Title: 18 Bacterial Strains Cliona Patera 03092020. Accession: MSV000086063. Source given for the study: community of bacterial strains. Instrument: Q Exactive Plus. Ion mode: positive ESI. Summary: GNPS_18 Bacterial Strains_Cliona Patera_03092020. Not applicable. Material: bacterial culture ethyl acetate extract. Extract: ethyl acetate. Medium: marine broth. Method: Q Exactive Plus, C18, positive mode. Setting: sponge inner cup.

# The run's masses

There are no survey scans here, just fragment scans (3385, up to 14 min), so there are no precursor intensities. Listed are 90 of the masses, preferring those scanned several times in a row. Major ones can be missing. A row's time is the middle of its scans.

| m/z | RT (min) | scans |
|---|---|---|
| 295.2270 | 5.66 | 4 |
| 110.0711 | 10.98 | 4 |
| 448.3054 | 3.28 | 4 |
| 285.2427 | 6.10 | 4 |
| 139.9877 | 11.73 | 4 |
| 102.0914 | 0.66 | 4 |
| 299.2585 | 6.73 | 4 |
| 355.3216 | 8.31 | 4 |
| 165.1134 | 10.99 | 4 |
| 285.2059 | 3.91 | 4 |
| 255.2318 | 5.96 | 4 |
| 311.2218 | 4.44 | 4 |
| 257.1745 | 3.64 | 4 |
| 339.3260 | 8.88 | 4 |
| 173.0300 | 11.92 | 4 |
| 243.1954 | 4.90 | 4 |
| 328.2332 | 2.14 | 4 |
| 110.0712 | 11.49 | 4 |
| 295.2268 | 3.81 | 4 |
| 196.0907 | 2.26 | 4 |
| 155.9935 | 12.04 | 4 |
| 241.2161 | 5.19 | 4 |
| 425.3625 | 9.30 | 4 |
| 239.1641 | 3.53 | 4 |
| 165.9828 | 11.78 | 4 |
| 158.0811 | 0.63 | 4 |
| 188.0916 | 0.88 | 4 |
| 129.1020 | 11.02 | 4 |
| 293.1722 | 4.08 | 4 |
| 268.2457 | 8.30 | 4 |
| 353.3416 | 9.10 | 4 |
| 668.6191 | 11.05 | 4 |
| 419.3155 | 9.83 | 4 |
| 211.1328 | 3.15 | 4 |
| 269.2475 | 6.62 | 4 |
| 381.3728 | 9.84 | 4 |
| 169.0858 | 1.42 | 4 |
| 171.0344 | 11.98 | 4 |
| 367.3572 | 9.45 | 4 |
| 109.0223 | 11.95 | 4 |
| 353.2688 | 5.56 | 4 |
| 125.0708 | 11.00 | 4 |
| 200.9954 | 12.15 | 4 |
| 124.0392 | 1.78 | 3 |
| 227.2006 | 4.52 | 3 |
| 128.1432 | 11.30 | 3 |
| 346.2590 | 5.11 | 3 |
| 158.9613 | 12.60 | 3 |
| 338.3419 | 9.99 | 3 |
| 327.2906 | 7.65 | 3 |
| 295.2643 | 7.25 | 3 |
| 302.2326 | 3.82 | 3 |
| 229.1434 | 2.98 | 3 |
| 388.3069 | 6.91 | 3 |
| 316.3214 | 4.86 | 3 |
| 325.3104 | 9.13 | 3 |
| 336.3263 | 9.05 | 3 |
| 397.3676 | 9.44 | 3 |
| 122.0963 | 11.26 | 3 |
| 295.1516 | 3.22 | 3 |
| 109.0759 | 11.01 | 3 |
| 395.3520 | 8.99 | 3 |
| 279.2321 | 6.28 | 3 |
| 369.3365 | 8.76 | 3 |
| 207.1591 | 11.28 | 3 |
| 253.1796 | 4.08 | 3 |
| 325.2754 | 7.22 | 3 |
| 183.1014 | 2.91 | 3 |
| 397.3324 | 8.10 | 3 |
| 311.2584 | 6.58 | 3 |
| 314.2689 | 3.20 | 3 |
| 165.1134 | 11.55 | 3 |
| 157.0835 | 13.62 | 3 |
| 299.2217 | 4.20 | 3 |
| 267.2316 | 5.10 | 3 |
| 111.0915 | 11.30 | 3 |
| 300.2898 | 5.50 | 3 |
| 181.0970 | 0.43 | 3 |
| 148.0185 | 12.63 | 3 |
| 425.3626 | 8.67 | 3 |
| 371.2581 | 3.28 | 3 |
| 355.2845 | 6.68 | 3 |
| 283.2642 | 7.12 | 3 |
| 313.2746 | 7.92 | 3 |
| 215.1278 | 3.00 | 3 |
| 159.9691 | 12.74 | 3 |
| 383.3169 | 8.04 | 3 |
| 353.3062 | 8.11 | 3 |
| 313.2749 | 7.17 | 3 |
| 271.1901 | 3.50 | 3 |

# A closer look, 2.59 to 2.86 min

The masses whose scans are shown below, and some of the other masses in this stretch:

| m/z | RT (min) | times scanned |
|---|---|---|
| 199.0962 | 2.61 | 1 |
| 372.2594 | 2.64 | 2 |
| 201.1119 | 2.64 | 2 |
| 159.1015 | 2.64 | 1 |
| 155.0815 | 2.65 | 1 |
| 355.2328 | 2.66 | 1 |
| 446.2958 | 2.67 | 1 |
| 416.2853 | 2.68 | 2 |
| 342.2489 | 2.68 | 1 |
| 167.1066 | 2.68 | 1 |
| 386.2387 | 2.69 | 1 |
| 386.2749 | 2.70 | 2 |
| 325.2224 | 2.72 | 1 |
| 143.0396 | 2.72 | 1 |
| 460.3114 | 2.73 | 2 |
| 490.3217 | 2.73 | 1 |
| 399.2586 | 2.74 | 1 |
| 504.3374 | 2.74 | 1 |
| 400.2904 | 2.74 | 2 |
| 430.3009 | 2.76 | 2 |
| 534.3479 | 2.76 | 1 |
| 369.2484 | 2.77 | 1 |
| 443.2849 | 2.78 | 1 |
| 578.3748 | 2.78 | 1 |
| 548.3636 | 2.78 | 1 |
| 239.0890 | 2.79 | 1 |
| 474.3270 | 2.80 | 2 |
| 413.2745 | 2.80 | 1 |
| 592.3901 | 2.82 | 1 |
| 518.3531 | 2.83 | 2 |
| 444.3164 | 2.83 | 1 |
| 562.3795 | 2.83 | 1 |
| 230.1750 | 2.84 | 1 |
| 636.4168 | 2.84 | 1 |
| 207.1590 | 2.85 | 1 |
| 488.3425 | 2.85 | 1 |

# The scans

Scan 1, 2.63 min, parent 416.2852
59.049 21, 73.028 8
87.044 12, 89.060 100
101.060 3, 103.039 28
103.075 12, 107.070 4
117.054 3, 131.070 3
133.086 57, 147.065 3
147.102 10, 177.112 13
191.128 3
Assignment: C18H42NO9+; most likely C18H38O9 as [M+NH4]+. No structure assigned.
Possible structures for C18H38O9 [M+NH4]+ (probability):
- CC(O)COC(C)COCCOCCOCCOCCOCCOCCO (in silico) (0.13)
- COCCOCCOCCOCCOCCOCCOCCOCCCO (0.05)
- COCCOCCOCCOCCOCCOCCOCCOCCOC (0.05)
- CC(CO)OCC(C)OCCOCCOCCOCCOCCOCCO (in silico) (0.03)
- not listed (0.74)
Peak assignments:
- 59.049 C3H7O+
- 73.028 C3H5O2+
- 87.044 C4H7O2+
- 89.060 C4H9O2+
- 103.039 C4H7O3+
- 103.075 C5H11O2+
- 133.086 C6H13O3+
- 147.102 C7H15O3+
- 177.112 C8H17O4+

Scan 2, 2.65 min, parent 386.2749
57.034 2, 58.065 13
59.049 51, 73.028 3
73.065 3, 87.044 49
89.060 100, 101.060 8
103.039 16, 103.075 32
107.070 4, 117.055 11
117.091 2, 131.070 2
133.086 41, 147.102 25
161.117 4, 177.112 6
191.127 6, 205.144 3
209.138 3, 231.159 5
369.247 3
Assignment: C17H40NO8+; most likely C17H36O8 as [M+NH4]+. No structure assigned.
Possible structures for C17H36O8 [M+NH4]+ (probability):
- CC(CO)OCC(C)OCC(C)OCCOCCOCCOCCO (in silico) (0.15)
- CCCOCCOCCOCCOCCOCCOCCOCCO (0.04)
- not listed (0.81)
Peak assignments:
- 59.049 C3H7O+
- 87.044 C4H7O2+
- 89.060 C4H9O2+
- 101.060 C5H9O2+
- 103.039 C4H7O3+
- 103.075 C5H11O2+
- 107.070 C4H11O3+
- 117.055 C5H9O3+
- 133.086 C6H13O3+
- 147.102 C7H15O3+
- 177.112 C8H17O4+
- 191.127 C9H19O4+

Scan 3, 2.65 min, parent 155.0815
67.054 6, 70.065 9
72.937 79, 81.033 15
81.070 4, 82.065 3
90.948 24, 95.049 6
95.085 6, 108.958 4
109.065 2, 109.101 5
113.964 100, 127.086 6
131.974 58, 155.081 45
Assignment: The ion is C7H11N2O2+. Some main peaks are unassigned, so the spectrum may be mixed.

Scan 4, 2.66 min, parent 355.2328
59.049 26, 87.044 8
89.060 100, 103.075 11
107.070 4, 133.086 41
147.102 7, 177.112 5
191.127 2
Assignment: C16H35O8+; most likely C16H34O8 as [M+H]+. No structure assigned.
Possible structures for C16H34O8 [M+H]+ (probability):
- COCCOCCOCCOCCOCCOCCOCCOC (0.23)
- COCCOCCOCCOCCOCCOCCOCCCO (0.05)
- not listed (0.72)
Peak assignments:
- 59.049 C3H7O+
- 87.044 C4H7O2+
- 89.060 C4H9O2+
- 103.075 C5H11O2+
- 133.086 C6H13O3+
- 147.102 C7H15O3+
- 177.112 C8H17O4+

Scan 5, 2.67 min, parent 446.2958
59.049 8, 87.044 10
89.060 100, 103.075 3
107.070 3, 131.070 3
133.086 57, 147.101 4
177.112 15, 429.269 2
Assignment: C19H44NO10+; most likely C19H40O10 as [M+NH4]+. No structure assigned.
Possible structures for C19H40O10 [M+NH4]+ (probability):
- CC(O)COCCOCCOCCOCCOCCOCCOCCOCCO (0.27)
- CC(CO)OCCOCCOCCOCCOCCOCCOCCOCCO (in silico) (0.09)
- nonaethylene glycol monomethyl ether, COCCOCCOCCOCCOCCOCCOCCOCCOCCO (0.07)
- OCCCOCCOCCOCCOCCOCCOCCOCCOCCO (in silico) (0.04)
- not listed (0.53)
Peak assignments:
- 59.049 C3H7O+
- 87.044 C4H7O2+
- 89.060 C4H9O2+
- 133.086 C6H13O3+
- 147.101 C7H15O3+
- 177.112 C8H17O4+

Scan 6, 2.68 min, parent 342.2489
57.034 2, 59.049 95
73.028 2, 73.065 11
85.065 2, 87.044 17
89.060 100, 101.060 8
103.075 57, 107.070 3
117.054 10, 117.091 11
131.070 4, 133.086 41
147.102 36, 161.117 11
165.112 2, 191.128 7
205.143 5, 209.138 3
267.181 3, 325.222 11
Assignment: C15H36NO7+; most likely C15H32O7 as [M+NH4]+. No structure assigned. Class: Organooxygen compounds.
Possible structures for C15H32O7 [M+NH4]+ (probability):
- CCOCCOCCOCCOCCOCCOCCOC (0.11)
- COCCOCCCOCCOCCOCCOCCOC (in silico) (0.08)
- OCCCOCCCOCCCOCCOCCOCCO (in silico) (0.03)
- not listed (0.78)
Peak assignments:
- 59.049 C3H7O+
- 73.065 C4H9O+
- 87.044 C4H7O2+
- 89.060 C4H9O2+
- 101.060 C5H9O2+
- 103.075 C5H11O2+
- 117.054 C5H9O3+
- 117.091 C6H13O2+
- 133.086 C6H13O3+
- 147.102 C7H15O3+
- 161.117 C8H17O3+
- 325.222 C15H33O7+

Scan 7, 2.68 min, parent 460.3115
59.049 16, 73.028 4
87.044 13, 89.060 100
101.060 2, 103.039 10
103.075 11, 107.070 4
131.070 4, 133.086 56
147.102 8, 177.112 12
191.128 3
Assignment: C20H46NO10+; most likely C20H42O10 as [M+NH4]+. No structure assigned. Class: Organooxygen compounds.
Possible structures for C20H42O10 [M+NH4]+ (probability):
- CC(O)COC(C)COCCOCCOCCOCCOCCOCCOCCO (in silico) (0.09)
- CC(CO)OCC(C)OCCOCCOCCOCCOCCOCCOCCO (in silico) (0.06)
- not listed (0.85)
Peak assignments:
- 59.049 C3H7O+
- 73.028 C3H5O2+
- 87.044 C4H7O2+
- 89.060 C4H9O2+
- 103.039 C4H7O3+
- 103.075 C5H11O2+
- 133.086 C6H13O3+
- 147.102 C7H15O3+
- 177.112 C8H17O4+

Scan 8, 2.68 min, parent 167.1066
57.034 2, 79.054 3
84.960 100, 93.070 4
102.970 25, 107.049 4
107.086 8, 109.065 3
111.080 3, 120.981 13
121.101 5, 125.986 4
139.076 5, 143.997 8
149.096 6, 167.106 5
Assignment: Best ion formula, uncertain: C10H15O2+. Some main peaks are unassigned, so the spectrum may be mixed.

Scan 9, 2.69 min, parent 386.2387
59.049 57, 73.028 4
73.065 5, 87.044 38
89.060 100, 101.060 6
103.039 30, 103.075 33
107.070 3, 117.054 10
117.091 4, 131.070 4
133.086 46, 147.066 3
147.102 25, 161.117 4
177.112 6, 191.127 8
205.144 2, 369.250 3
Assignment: C16H36NO9+; most likely C16H32O9 as [M+NH4]+. No structure assigned.
Peak assignments:
- 59.049 C3H7O+
- 73.065 C4H9O+
- 87.044 C4H7O2+
- 89.060 C4H9O2+
- 101.060 C5H9O2+
- 103.039 C4H7O3+
- 103.075 C5H11O2+
- 117.054 C5H9O3+
- 133.086 C6H13O3+
- 147.102 C7H15O3+
- 177.112 C8H17O4+
- 191.127 C9H19O4+

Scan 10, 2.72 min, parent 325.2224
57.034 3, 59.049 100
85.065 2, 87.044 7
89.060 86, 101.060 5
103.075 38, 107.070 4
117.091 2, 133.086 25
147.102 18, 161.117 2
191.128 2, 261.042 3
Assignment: Elutes with scan 6, and the two masses fit one molecule, C15H32O7, as [M+NH4]+ there and [M+H]+ here. So this ion is probably C15H33O7+.
Possible structures for C15H32O7 [M+H]+ (probability):
- OCCCOCCCOCCCOCCOCCOCCO (in silico) (0.06)
- CCOCCOCCOCCOCCOCCOCCOC (0.05)
- COCCOCCCOCCOCCOCCOCCOC (in silico) (0.03)
- not listed (0.86)
Peak assignments:
- 59.049 C3H7O+
- 87.044 C4H7O2+
- 89.060 C4H9O2+
- 101.060 C5H9O2+
- 103.075 C5H11O2+
- 133.086 C6H13O3+
- 147.102 C7H15O3+

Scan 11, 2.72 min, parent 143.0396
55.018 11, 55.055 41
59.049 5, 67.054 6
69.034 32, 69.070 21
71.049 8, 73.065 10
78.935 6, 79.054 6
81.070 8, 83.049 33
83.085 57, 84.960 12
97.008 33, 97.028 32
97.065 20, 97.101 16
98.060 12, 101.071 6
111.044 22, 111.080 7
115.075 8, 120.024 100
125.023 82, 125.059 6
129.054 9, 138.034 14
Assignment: Small ions: 81.070 C6H9+, 79.054 C6H7+, 69.070 C5H9+, 69.034 C4H5O+, 67.054 C5H7+. No confident formula. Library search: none.

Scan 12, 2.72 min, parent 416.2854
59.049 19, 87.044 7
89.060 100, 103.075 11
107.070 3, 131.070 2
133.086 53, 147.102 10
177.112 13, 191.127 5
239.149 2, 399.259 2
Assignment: C18H42NO9+; most likely C18H38O9 as [M+NH4]+. No structure assigned. Class: Organooxygen compounds.
Possible structures for C18H38O9 [M+NH4]+ (probability):
- CC(O)COC(C)COCCOCCOCCOCCOCCOCCO (in silico) (0.13)
- COCCOCCOCCOCCOCCOCCOCCOCCCO (0.05)
- COCCOCCOCCOCCOCCOCCOCCOCCOC (0.05)
- CC(CO)OCC(C)OCCOCCOCCOCCOCCOCCO (in silico) (0.03)
- not listed (0.74)
Peak assignments:
- 59.049 C3H7O+
- 87.044 C4H7O2+
- 89.060 C4H9O2+
- 103.075 C5H11O2+
- 133.086 C6H13O3+
- 147.102 C7H15O3+
- 177.112 C8H17O4+
- 191.127 C9H19O4+

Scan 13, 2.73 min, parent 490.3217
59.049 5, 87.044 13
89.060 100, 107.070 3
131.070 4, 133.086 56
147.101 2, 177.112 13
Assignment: Likely COCCOCCOCCOCCOCCOCCOCCOCCOCCOCCO (C21H44O11, [M+NH4]+).
Possible structures for C21H44O11 [M+NH4]+ (probability):
- COCCOCCOCCOCCOCCOCCOCCOCCOCCOCCO (0.72)
- not listed (0.28)
Peak assignments:
- 59.049 C3H7O+
- 87.044 C4H7O2+
- 89.060 C4H9O2+
- 133.086 C6H13O3+
- 177.112 C8H17O4+

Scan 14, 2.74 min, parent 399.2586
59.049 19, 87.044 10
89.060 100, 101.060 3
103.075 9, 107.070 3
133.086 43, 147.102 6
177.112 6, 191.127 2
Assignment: Elutes with scan 1, and the two masses fit one molecule, C18H38O9, as [M+NH4]+ there and [M+H]+ here. That would make the ion C18H39O9+.
Peak assignments:
- 59.049 C3H7O+
- 87.044 C4H7O2+
- 89.060 C4H9O2+
- 103.075 C5H11O2+
- 133.086 C6H13O3+
- 147.102 C7H15O3+
- 177.112 C8H17O4+

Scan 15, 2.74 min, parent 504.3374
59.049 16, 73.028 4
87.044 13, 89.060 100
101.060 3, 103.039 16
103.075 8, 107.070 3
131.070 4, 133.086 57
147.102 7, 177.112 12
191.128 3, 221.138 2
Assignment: C22H50NO11+; most likely C22H46O11 as [M+NH4]+. No structure assigned.
Possible structures for C22H46O11 [M+NH4]+ (probability):
- CC(O)COC(C)COCCOCCOCCOCCOCCOCCOCCOCCO (in silico) (0.08)
- COCCOCCOCCOCCOCCOCCOCCOCCOCCOCCOC (0.08)
- COCCOCCOCCOCCOCCOCCOCCOCCOCCOCCCO (0.03)
- not listed (0.81)
Peak assignments:
- 59.049 C3H7O+
- 87.044 C4H7O2+
- 89.060 C4H9O2+
- 103.039 C4H7O3+
- 103.075 C5H11O2+
- 133.086 C6H13O3+
- 147.102 C7H15O3+
- 177.112 C8H17O4+

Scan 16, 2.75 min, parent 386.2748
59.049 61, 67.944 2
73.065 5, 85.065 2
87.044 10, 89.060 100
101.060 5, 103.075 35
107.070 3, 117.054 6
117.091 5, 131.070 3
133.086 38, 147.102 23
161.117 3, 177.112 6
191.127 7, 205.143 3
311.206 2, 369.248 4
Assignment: C17H40NO8+; most likely C17H36O8 as [M+NH4]+. No structure assigned.
Peak assignments:
- 59.049 C3H7O+
- 73.065 C4H9O+
- 87.044 C4H7O2+
- 89.060 C4H9O2+
- 101.060 C5H9O2+
- 103.075 C5H11O2+
- 117.054 C5H9O3+
- 117.091 C6H13O2+
- 133.086 C6H13O3+
- 147.102 C7H15O3+
- 177.112 C8H17O4+
- 191.127 C9H19O4+

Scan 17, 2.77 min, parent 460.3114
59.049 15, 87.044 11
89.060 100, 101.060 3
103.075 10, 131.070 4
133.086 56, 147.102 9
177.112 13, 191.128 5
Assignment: C20H46NO10+; most likely C20H42O10 as [M+NH4]+. No structure assigned.
Possible structures for C20H42O10 [M+NH4]+ (probability):
- CC(O)COC(C)COCCOCCOCCOCCOCCOCCOCCO (in silico) (0.09)
- CC(CO)OCC(C)OCCOCCOCCOCCOCCOCCOCCO (in silico) (0.06)
- not listed (0.85)
Peak assignments:
- 59.049 C3H7O+
- 87.044 C4H7O2+
- 89.060 C4H9O2+
- 103.075 C5H11O2+
- 133.086 C6H13O3+
- 147.102 C7H15O3+
- 177.112 C8H17O4+
- 191.128 C9H19O4+

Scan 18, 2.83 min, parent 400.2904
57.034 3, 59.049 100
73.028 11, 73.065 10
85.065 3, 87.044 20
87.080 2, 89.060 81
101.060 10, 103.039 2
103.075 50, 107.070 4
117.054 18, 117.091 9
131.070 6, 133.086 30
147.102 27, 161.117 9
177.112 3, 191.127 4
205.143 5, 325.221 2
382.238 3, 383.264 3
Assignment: C18H42NO8+; most likely C18H38O8 as [M+NH4]+. No structure assigned. Class: Organooxygen compounds.
Peak assignments:
- 59.049 C3H7O+
- 73.028 C3H5O2+
- 73.065 C4H9O+
- 87.044 C4H7O2+
- 89.060 C4H9O2+
- 101.060 C5H9O2+
- 103.075 C5H11O2+
- 117.054 C5H9O3+
- 117.091 C6H13O2+
- 131.070 C6H11O3+
- 133.086 C6H13O3+
- 147.102 C7H15O3+
- 161.117 C8H17O3+
- 191.127 C9H19O4+
- 205.143 C10H21O4+

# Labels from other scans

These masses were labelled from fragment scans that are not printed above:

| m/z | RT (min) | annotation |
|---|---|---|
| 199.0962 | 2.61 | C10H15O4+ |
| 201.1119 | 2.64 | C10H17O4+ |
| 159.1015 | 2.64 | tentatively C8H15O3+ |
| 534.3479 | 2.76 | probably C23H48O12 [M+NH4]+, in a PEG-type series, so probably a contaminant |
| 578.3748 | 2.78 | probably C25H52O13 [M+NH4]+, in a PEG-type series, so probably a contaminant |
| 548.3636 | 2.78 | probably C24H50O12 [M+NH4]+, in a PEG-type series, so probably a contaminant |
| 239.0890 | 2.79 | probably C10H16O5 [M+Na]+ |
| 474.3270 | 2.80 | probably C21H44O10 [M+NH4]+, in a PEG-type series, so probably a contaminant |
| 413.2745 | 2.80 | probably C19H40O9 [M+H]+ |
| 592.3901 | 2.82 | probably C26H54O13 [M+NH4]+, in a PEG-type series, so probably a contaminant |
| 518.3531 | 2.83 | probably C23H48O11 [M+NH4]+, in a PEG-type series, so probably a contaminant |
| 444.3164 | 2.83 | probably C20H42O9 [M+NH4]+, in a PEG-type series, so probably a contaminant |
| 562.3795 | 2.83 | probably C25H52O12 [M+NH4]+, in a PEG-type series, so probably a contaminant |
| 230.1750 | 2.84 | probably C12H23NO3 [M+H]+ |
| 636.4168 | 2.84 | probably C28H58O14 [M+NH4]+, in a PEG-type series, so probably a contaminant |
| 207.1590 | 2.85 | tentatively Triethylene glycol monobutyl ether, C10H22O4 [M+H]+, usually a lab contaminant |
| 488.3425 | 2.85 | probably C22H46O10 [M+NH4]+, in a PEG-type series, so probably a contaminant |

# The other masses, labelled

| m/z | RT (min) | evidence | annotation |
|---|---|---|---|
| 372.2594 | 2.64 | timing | probably [M+NH4]+ of the molecule that gives 355.2328 (C16H34O8) |
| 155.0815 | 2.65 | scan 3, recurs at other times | probably C7H11N2O2+ (the spectrum may be mixed) (perhaps background, or a peak's tail) |
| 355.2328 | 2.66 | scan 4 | probably C16H34O8 [M+H]+ |
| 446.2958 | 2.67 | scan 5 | probably C19H40O10 [M+NH4]+, in a PEG-type series, so probably a contaminant |
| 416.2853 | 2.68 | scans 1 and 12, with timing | probably [M+NH4]+ of the molecule that gives 399.2586 (C18H38O9) |
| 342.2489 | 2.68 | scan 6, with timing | probably [M+NH4]+ of the molecule that gives 325.2224 (C15H32O7) |
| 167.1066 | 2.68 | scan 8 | tentatively C10H15O2+ (the spectrum may be mixed) |
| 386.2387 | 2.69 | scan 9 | probably C16H32O9 [M+NH4]+ |
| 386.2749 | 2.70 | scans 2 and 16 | probably C17H36O8 [M+NH4]+, in a PEG-type series, so probably a contaminant |
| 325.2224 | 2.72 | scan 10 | probably C15H32O7 [M+H]+ |
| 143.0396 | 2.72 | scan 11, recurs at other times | unknown (perhaps background, or a peak's tail) |
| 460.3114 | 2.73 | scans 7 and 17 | probably C20H42O10 [M+NH4]+, in a PEG-type series, so probably a contaminant |
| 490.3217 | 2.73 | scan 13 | likely COCCOCCOCCOCCOCCOCCOCCOCCOCCOCCO, C21H44O11 [M+NH4]+, usually a lab contaminant |
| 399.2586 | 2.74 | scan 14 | probably C18H38O9 [M+H]+ |
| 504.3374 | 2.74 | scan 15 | probably C22H46O11 [M+NH4]+, in a PEG-type series, so probably a contaminant |
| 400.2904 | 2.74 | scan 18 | probably C18H38O8 [M+NH4]+, in a PEG-type series, so probably a contaminant |
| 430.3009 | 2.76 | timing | probably [M+NH4]+ of the molecule that gives 413.2745 (C19H40O9) |
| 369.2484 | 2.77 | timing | probably [M+H]+ of the molecule that gives 386.2749 (C17H36O8), in a PEG-type series, so probably a contaminant |
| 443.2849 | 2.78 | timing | probably [M+H]+ of the molecule that gives 460.3114 (C20H42O10), in a PEG-type series, so probably a contaminant |

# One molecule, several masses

- At 2.66 min, 2 masses probably come from one molecule, C16H34O8: 355.2328 [M+H]+ and 372.2594 [M+NH4]+.
- At 2.70 min, 2 masses probably come from one molecule, C17H36O8, in a PEG-type series, so probably a contaminant: 386.2749 [M+NH4]+ and 369.2484 [M+H]+.
- At 2.72 min, 2 masses probably come from one molecule, C15H32O7: 325.2224 [M+H]+ and 342.2489 [M+NH4]+.
- At 2.73 min, 2 masses probably come from one molecule, C20H42O10, in a PEG-type series, so probably a contaminant: 460.3114 [M+NH4]+ and 443.2849 [M+H]+.
- At 2.74 min, 2 masses probably come from one molecule, C18H38O9: 399.2586 [M+H]+ and 416.2853 [M+NH4]+.
- At 2.80 min, 2 masses probably come from one molecule, C19H40O9: 413.2745 [M+H]+ and 430.3009 [M+NH4]+.